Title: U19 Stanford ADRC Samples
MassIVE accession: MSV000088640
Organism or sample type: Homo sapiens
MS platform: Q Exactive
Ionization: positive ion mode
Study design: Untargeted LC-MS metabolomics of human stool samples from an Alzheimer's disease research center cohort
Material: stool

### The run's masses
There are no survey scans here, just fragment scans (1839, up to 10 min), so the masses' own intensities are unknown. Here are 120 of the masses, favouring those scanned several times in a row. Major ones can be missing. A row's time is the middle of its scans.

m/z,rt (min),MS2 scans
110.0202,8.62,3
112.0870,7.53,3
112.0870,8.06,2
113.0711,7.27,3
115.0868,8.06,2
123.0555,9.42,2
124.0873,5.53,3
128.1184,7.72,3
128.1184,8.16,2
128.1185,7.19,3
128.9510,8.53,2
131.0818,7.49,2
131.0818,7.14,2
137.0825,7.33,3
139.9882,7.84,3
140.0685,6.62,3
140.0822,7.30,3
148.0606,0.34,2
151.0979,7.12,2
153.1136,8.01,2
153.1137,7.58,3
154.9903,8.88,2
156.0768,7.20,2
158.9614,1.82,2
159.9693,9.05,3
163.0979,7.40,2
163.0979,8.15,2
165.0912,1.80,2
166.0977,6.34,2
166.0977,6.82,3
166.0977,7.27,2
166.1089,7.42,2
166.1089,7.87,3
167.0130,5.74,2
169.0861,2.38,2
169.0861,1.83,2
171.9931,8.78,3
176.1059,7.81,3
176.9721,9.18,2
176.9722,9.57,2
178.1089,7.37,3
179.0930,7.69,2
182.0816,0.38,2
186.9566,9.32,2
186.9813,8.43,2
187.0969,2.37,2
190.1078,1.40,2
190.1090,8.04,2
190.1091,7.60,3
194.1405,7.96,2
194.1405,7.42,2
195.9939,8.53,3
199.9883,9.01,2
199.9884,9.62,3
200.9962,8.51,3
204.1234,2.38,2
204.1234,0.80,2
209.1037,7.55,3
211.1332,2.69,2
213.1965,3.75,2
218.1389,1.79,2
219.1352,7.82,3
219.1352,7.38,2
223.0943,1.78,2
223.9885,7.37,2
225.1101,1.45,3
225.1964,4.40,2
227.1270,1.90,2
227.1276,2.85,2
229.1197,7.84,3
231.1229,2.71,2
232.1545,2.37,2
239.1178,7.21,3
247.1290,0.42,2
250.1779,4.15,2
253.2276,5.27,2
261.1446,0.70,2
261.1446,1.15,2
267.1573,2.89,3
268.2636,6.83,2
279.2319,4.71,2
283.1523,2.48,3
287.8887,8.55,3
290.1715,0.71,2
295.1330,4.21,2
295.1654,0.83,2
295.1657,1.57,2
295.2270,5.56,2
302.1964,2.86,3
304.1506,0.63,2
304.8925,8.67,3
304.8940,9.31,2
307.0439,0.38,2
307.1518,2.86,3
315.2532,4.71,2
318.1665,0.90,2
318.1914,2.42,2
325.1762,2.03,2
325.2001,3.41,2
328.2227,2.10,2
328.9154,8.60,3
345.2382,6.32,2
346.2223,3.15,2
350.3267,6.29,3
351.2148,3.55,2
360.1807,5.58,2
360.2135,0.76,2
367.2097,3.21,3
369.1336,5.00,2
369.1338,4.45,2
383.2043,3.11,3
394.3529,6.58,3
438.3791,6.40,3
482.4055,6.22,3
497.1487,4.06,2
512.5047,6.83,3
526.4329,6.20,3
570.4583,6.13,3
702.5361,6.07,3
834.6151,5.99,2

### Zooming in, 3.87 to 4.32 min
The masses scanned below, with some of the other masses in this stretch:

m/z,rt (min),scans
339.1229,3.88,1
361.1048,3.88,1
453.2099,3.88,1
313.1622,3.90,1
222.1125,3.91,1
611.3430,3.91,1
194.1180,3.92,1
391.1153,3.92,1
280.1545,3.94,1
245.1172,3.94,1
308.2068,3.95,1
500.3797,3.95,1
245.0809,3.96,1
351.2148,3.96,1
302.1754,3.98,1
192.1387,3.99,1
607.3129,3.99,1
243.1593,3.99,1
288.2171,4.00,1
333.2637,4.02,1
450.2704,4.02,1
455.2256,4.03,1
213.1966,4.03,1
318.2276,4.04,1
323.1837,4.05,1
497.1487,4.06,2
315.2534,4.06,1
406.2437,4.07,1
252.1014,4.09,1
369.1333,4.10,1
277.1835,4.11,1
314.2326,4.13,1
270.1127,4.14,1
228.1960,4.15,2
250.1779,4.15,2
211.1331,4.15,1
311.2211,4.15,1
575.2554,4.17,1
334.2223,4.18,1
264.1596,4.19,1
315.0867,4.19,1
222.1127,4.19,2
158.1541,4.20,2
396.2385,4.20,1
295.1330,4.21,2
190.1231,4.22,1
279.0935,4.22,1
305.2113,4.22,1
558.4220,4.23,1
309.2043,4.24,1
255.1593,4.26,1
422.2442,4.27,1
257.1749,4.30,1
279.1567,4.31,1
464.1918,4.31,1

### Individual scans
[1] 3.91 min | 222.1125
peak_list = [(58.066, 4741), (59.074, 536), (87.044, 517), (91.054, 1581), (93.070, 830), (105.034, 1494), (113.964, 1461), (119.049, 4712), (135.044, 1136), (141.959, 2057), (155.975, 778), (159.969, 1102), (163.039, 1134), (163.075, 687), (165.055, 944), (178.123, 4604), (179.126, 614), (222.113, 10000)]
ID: The ion is C12H16NO3+. Estimated probability 1.00.
Annotated peaks: 222.113: precursor; 178.123: C11H16NO+; 165.055: C9H9O3+; 163.075: C10H11O2+; 163.039: C9H7O3+; 135.044: C8H7O2+; 119.049: C8H7O+; 105.034: C7H5O+; 93.070: C7H9+; 91.054: C7H7+; 87.044: C4H7O2+; 58.066: C3H8N+

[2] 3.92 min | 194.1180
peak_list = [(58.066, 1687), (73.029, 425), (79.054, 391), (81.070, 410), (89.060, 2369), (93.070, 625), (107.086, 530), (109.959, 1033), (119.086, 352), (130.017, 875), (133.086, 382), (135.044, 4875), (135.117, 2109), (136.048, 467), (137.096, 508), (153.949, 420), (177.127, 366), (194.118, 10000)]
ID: The ion is C11H16NO2+. Estimated probability 0.99.
Annotated peaks: 194.118: precursor; 137.096: C9H13O+; 135.117: C10H15+; 135.044: C8H7O2+; 119.086: C9H11+; 107.086: C8H11+; 93.070: C7H9+; 81.070: C6H9+; 79.054: C6H7+; 73.029: C3H5O2+; 58.066: C3H8N+
Candidates, with the chance of each: (3-carboxyphenyl)methyl-trimethylazanium, C[N+](C)(C)Cc1cccc(C(=O)O)c1 as [M]+, p=22%; (4-carboxyphenyl)methyl-trimethylazanium, C[N+](C)(C)Cc1ccc(C(=O)O)cc1 as [M]+, p=17%; 1,3-Benzodioxolylbutanamine, CCC(N)Cc1ccc2c(c1)OCO2 as [M+H]+, p=11%; C[N+](C)(C)CC(=O)c1ccc(O)cc1 as [M]+ (in silico), p=3%; other, p=47%

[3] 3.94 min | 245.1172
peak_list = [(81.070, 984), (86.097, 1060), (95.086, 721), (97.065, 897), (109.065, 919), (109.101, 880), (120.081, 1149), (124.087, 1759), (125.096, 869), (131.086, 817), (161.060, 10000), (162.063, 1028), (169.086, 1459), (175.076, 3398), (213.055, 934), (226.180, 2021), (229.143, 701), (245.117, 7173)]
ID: By mass alone: 169.086 C9H13O3+, 131.086 C10H11+, 125.096 C8H13O+, 124.087 C6H10N3+, 120.081 C8H10N+, 109.101 C8H13+, 109.065 C7H9O+, 97.065 C6H9O+, 95.086 C7H11+, 86.097 C5H12N+, 81.070 C6H9+. Formula: undetermined. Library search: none.

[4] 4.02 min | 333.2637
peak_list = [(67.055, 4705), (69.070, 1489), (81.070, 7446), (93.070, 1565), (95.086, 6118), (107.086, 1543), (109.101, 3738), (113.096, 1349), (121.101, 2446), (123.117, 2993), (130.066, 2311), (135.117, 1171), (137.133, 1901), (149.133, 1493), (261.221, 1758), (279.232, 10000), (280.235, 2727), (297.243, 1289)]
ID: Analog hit: FA 18:1;O2 | [M+H]+ | delta +18.0106 | +H2O. Ion formula C18H37O5+. Likely change: water added: a hydrated form, or a less dehydrated ion of the same compound. Treat the relationship as a lead only.
Annotated peaks: 297.243: C18H33O3+; 279.232: C18H31O2+; 261.221: C18H29O+; 149.133: C11H17+; 137.133: C10H17+; 135.117: C10H15+; 123.117: C9H15+; 121.101: C9H13+; 113.096: C7H13O+; 109.101: C8H13+; 107.086: C8H11+; 95.086: C7H11+; 93.070: C7H9+; 81.070: C6H9+; 69.070: C5H9+; 67.055: C5H7+

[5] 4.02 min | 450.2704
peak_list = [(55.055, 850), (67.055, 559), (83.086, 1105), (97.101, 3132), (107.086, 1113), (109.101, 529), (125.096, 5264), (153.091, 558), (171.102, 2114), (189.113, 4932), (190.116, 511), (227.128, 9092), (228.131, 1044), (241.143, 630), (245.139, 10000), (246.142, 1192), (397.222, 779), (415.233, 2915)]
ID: Best ion formula, uncertain: C21H40NO9+.
Annotated peaks: 415.233: C21H35O8+; 397.222: C21H33O7+; 245.139: C12H21O5+; 241.143: C13H21O4+; 227.128: C12H19O4+; 189.113: C9H17O4+; 171.102: C9H15O3+; 153.091: C9H13O2+; 125.096: C8H13O+; 109.101: C8H13+; 107.086: C8H11+; 97.101: C7H13+; 83.086: C6H11+; 67.055: C5H7+; 55.055: C4H7+

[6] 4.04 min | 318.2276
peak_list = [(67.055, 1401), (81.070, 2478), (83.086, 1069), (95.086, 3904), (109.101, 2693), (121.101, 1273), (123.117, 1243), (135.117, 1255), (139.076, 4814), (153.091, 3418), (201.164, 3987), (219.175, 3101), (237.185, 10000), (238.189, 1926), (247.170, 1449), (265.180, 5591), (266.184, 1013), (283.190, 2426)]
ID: The ion is C16H32NO5+. Estimated probability 1.00.
Annotated peaks: 283.190: C16H27O4+; 265.180: C16H25O3+; 247.170: C16H23O2+; 237.185: C15H25O2+; 219.175: C15H23O+; 201.164: C15H21+; 153.091: C9H13O2+; 139.076: C8H11O2+; 135.117: C10H15+; 123.117: C9H15+; 121.101: C9H13+; 109.101: C8H13+; 95.086: C7H11+; 83.086: C6H11+; 81.070: C6H9+; 67.055: C5H7+

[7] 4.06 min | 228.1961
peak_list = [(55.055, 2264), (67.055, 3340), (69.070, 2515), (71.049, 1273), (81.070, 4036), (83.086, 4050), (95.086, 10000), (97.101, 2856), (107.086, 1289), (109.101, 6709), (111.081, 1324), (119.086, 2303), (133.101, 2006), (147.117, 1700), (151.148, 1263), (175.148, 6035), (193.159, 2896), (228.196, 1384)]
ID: The ion is C13H26NO2+. Estimated probability 1.00. Class: Fatty Acyls.
Annotated peaks: 228.196: precursor; 193.159: C13H21O+; 175.148: C13H19+; 151.148: C11H19+; 147.117: C11H15+; 133.101: C10H13+; 119.086: C9H11+; 111.081: C7H11O+; 109.101: C8H13+; 107.086: C8H11+; 97.101: C7H13+; 95.086: C7H11+; 83.086: C6H11+; 81.070: C6H9+; 71.049: C4H7O+; 69.070: C5H9+; 67.055: C5H7+; 55.055: C4H7+

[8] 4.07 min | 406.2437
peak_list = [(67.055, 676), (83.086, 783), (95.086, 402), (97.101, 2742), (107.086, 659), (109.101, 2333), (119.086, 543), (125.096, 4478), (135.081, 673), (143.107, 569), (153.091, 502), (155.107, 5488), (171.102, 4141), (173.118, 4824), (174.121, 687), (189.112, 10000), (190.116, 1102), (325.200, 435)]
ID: Ion C19H36NO8+, likely [M+NH4]+ of C19H32O8; structure open. Estimated probability 0.95.
Annotated peaks: 189.112: C9H17O4+; 173.118: C9H17O3+; 171.102: C9H15O3+; 155.107: C9H15O2+; 153.091: C9H13O2+; 143.107: C8H15O2+; 135.081: C9H11O+; 125.096: C8H13O+; 119.086: C9H11+; 109.101: C8H13+; 107.086: C8H11+; 97.101: C7H13+; 95.086: C7H11+; 83.086: C6H11+; 67.055: C5H7+
Candidates for C19H32O8 [M+NH4]+, with the chance of each: 9-(8-carboxyoctanoyloxymethoxy)-9-oxononanoic acid, O=C(O)CCCCCCCC(=O)OCOC(=O)CCCCCCCC(=O)O, p=20%; O=C(O)CCCCCCCC(=O)OC(CCCCCCCC(=O)O)C(=O)O (in silico), p=3%; other, p=77%

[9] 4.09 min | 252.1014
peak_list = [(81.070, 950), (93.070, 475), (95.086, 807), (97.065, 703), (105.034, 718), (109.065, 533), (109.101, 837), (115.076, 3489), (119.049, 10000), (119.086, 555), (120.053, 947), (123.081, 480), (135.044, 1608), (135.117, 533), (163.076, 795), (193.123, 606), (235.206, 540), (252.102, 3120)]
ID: Best ion formula, uncertain: C16H14NO2+. Possibly formed in the source. Estimated probability 0.66.
Annotated peaks: 252.102: precursor; 163.076: C10H11O2+; 135.044: C8H7O2+; 119.049: C8H7O+; 109.065: C7H9O+; 105.034: C7H5O+; 97.065: C6H9O+; 93.070: C7H9+; 81.070: C6H9+

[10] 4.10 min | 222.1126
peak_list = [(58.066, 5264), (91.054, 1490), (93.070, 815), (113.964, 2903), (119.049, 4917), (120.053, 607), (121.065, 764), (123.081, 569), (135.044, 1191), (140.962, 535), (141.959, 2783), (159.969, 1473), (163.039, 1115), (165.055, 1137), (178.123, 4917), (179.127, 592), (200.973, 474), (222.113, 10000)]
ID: The ion is C12H16NO3+. Estimated probability 1.00.
Annotated peaks: 222.113: precursor; 178.123: C11H16NO+; 165.055: C9H9O3+; 163.039: C9H7O3+; 135.044: C8H7O2+; 123.081: C8H11O+; 121.065: C8H9O+; 119.049: C8H7O+; 93.070: C7H9+; 91.054: C7H7+; 58.066: C3H8N+

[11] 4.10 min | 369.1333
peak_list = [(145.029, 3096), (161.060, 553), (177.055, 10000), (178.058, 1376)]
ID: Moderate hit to curcumin, C(C(=O)C=Cc1ccc(O)c(OC)c1)C(=O)C=Cc1ccc(O)c(OC)c1; C21H20O6 as [M+H]+. The formula is firmer than the structure. The isomer COc1cc(C=CC(=O)C=C(O)C=Cc2ccc(O)c(OC)c2)ccc1O fits about as well.
Annotated peaks: 177.055: C10H9O3+; 161.060: C10H9O2+; 145.029: C9H5O2+

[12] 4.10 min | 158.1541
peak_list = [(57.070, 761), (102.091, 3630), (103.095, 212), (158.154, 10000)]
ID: Ion C9H20NO+, likely [M+H]+ of C9H19NO; structure open. Estimated probability 0.98.
Annotated peaks: 158.154: precursor; 102.091: C5H12NO+; 57.070: C4H9+

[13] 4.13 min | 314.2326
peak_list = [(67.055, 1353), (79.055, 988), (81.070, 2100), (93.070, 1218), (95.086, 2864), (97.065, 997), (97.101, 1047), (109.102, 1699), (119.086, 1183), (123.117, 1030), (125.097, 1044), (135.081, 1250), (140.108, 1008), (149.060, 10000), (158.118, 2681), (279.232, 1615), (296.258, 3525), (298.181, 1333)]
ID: Best ion formula, uncertain: C17H32NO4+. Estimated probability 0.81.
Annotated peaks: 158.118: C8H16NO2+; 149.060: C9H9O2+; 140.108: C8H14NO+; 135.081: C9H11O+; 125.097: C8H13O+; 123.117: C9H15+; 119.086: C9H11+; 109.102: C8H13+; 97.101: C7H13+; 97.065: C6H9O+; 95.086: C7H11+; 93.070: C7H9+; 81.070: C6H9+; 79.055: C6H7+; 67.055: C5H7+

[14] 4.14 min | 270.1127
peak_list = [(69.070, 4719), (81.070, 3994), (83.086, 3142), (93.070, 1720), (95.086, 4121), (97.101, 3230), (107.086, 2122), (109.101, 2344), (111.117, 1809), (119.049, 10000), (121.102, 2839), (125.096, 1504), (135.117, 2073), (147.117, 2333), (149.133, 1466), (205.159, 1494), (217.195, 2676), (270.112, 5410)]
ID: Best ion formula, uncertain: C16H16NO3+. Estimated probability 0.83.
Annotated peaks: 270.112: precursor; 119.049: C8H7O+; 107.086: C8H11+; 95.086: C7H11+; 93.070: C7H9+; 83.086: C6H11+; 81.070: C6H9+; 69.070: C5H9+

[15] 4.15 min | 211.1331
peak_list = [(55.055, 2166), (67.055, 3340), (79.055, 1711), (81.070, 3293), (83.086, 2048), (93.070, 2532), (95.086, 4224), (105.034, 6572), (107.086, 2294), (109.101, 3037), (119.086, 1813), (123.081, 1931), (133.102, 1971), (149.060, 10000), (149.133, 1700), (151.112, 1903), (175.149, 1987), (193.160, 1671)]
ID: The ion is C12H19O3+. Estimated probability 1.00.
Annotated peaks: 151.112: C10H15O+; 149.133: C11H17+; 149.060: C9H9O2+; 133.102: C10H13+; 123.081: C8H11O+; 119.086: C9H11+; 109.101: C8H13+; 107.086: C8H11+; 105.034: C7H5O+; 95.086: C7H11+; 93.070: C7H9+; 83.086: C6H11+; 81.070: C6H9+; 79.055: C6H7+; 67.055: C5H7+; 55.055: C4H7+

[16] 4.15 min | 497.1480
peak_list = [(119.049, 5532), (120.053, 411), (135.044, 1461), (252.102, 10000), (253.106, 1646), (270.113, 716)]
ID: Best ion formula, uncertain: C26H26ClN2O6+. Estimated probability 0.74. Class: Benzene and substituted derivatives.
Annotated peaks: 270.113: C16H16NO3+; 252.102: C16H14NO2+; 135.044: C8H7O2+; 119.049: C8H7O+

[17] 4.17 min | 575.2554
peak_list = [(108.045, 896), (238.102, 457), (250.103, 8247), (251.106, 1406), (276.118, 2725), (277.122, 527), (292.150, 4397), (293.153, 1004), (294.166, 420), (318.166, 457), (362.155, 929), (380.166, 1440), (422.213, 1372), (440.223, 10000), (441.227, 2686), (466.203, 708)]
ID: Tentative: para-Hydroxyatorvastatin (C33H35FN2O6, [M+H]+), CC(C)c1c(C(=O)Nc2ccc(O)cc2)c(-c2ccccc2)c(-c2ccc(F)cc2)n1CCC(O)CC(O)CC(=O)O, or a close isomer. The isomer ortho-Hydroxyatorvastatin (CC(C)c1c(C(=O)Nc2ccccc2O)c(-c2ccccc2)c(-c2ccc(F)cc2)n1CCC(O)CC(O)CC(=O)O) fits about as well.
Annotated peaks: 318.166: C22H21FN+; 294.166: C20H21FN+; 292.150: C20H19FN+; 276.118: C19H15FN+; 250.103: C17H13FN+; 238.102: C16H13FN+; 108.045: C6H6NO+

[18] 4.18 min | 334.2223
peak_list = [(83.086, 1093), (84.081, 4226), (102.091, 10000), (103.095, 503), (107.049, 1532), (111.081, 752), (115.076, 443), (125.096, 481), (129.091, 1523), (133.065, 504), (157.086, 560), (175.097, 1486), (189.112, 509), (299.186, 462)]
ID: The ion is C16H32NO6+. Estimated probability 0.96.
Annotated peaks: 299.186: C16H27O5+; 189.112: C9H17O4+; 175.097: C8H15O4+; 157.086: C8H13O3+; 133.065: C9H9O+; 129.091: C7H13O2+; 125.096: C8H13O+; 115.076: C6H11O2+; 111.081: C7H11O+; 107.049: C7H7O+; 83.086: C6H11+

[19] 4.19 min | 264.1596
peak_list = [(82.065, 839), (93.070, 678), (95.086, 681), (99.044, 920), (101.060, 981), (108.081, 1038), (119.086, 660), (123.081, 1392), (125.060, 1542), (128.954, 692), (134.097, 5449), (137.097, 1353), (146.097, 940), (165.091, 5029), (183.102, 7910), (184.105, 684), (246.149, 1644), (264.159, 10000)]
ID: The ion is C15H22NO3+. Estimated probability 0.99.
Annotated peaks: 264.159: precursor; 246.149: C15H20NO2+; 183.102: C10H15O3+; 165.091: C10H13O2+; 146.097: C10H12N+; 137.097: C9H13O+; 134.097: C9H12N+; 125.060: C7H9O2+; 123.081: C8H11O+; 119.086: C9H11+; 108.081: C7H10N+; 101.060: C5H9O2+; 99.044: C5H7O2+; 95.086: C7H11+; 93.070: C7H9+; 82.065: C5H8N+

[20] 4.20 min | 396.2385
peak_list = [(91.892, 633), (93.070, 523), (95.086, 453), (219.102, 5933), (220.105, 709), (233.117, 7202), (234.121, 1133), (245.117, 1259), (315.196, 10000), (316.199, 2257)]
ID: Ion C21H34NO6+, likely [M+NH4]+ of C21H30O6; structure open. Estimated probability 0.77.
Annotated peaks: 315.196: C20H27O3+; 233.117: C14H17O3+; 219.102: C13H15O3+; 95.086: C7H11+; 93.070: C7H9+

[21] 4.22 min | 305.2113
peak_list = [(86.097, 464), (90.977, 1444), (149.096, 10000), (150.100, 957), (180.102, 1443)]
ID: Ion C19H29O3+, likely [M+H]+ of C19H28O3; structure open. Estimated probability 0.97.
Annotated peaks: 149.096: C10H13O+
Candidates for C19H28O3 [M+H]+, with the chance of each: Cc1cc(C)c2c(c1C)OC(C)(CCCC(C)C(=O)O)CC2 (in silico), p=15%; other, p=85%

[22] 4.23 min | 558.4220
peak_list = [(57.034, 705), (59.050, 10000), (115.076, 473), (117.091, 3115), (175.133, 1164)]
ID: C27H56O10, seen as [M+NH4]+; assigned to PPG (9), CC(O)COC(C)COC(C)COC(C)COC(C)COC(C)COC(C)COC(C)COC(C)CO. Estimated probability 0.96. Class: Organooxygen compounds.
Annotated peaks: 175.133: C9H19O3+; 117.091: C6H13O2+; 115.076: C6H11O2+; 59.050: C3H7O+; 57.034: C3H5O+
Candidates for C27H56O10 [M+NH4]+, with the chance of each: PPG (9), CC(O)COC(C)COC(C)COC(C)COC(C)COC(C)COC(C)COC(C)COC(C)CO, p=96%; other, p=4%

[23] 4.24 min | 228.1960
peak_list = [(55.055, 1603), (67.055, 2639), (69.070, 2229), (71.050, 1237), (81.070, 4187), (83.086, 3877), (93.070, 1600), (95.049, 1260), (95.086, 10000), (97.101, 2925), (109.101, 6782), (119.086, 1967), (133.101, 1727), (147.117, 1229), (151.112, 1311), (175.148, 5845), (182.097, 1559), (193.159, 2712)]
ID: The ion is C13H26NO2+. Estimated probability 1.00.
Annotated peaks: 193.159: C13H21O+; 175.148: C13H19+; 151.112: C10H15O+; 147.117: C11H15+; 133.101: C10H13+; 119.086: C9H11+; 109.101: C8H13+; 97.101: C7H13+; 95.086: C7H11+; 95.049: C6H7O+; 93.070: C7H9+; 83.086: C6H11+; 81.070: C6H9+; 71.050: C4H7O+; 69.070: C5H9+; 67.055: C5H7+; 55.055: C4H7+

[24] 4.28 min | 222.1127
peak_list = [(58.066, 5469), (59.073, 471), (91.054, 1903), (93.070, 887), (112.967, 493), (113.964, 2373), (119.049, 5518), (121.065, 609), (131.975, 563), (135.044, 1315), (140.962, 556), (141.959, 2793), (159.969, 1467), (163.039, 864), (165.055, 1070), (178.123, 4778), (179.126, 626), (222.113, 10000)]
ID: The ion is C12H16NO3+. Estimated probability 1.00.
Annotated peaks: 222.113: precursor; 178.123: C11H16NO+; 165.055: C9H9O3+; 163.039: C9H7O3+; 135.044: C8H7O2+; 121.065: C8H9O+; 119.049: C8H7O+; 93.070: C7H9+; 91.054: C7H7+; 58.066: C3H8N+

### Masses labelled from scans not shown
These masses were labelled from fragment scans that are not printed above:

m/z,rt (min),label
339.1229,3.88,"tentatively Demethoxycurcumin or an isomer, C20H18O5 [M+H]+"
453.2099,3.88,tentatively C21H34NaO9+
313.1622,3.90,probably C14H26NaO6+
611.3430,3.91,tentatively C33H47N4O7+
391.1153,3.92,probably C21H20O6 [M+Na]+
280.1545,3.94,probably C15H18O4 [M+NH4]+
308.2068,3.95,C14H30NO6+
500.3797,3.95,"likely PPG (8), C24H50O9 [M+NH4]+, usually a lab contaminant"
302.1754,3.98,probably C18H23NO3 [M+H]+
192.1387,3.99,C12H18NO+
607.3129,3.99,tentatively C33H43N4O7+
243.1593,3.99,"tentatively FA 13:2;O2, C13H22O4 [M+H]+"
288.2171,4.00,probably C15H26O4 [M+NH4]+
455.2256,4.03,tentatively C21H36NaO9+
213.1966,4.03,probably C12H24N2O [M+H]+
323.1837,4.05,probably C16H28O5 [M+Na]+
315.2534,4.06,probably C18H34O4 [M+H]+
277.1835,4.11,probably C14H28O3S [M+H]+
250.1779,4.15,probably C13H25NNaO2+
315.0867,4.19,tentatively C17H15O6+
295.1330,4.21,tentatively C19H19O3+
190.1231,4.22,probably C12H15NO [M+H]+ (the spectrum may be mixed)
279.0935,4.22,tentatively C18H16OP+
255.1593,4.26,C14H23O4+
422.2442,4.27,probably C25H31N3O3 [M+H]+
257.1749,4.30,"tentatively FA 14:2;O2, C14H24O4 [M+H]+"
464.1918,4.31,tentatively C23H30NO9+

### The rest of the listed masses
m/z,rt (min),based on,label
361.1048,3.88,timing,probably [M+Na]+ of the molecule that gives 339.1229 (tentatively Demethoxycurcumin or an isomer)
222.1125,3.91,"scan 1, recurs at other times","C12H16NO3+ (perhaps background, or a peak's tail)"
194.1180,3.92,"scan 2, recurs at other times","C11H16NO2+ (perhaps background, or a peak's tail)"
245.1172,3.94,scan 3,unassigned
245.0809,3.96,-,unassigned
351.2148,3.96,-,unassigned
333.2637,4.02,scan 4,C18H37O5+
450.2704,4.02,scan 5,tentatively C21H40NO9+
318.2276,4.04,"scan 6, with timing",probably [M+NH4]+ of the molecule that gives 323.1837 (C16H28O5)
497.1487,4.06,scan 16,tentatively C26H26ClN2O6+
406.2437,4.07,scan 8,probably C19H32O8 [M+NH4]+
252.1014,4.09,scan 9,tentatively C16H14NO2+
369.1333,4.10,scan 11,"tentatively curcumin or an isomer, C21H20O6 [M+H]+"
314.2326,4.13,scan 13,tentatively C17H32NO4+
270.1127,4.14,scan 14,tentatively C16H16NO3+
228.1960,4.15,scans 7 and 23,C13H26NO2+
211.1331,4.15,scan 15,C12H19O3+
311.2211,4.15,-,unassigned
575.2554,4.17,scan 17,"tentatively para-Hydroxyatorvastatin or an isomer, C33H35FN2O6 [M+H]+"
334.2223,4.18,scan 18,C16H32NO6+
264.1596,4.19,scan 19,C15H22NO3+
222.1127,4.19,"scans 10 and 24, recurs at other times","C12H16NO3+ (perhaps background, or a peak's tail)"
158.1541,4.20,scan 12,probably C9H19NO [M+H]+
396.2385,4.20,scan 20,probably C21H30O6 [M+NH4]+
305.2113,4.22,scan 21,probably C19H28O3 [M+H]+
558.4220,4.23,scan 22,"PPG (9), C27H56O10 [M+NH4]+, usually a lab contaminant"
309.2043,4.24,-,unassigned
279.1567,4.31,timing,probably [M+Na]+ of the molecule that gives 257.1749 (tentatively FA 14:2;O2)

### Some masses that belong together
- At 3.88 min, 2 masses probably come from one molecule, tentatively Demethoxycurcumin or an isomer (C20H18O5): 339.1229 [M+H]+ and 361.1048 [M+Na]+.
- At 4.05 min, 2 masses probably come from one molecule, C16H28O5: 323.1837 [M+Na]+ and 318.2276 [M+NH4]+.
- At 4.30 min, 2 masses probably come from one molecule, tentatively FA 14:2;O2 (C14H24O4): 257.1749 [M+H]+ and 279.1567 [M+Na]+.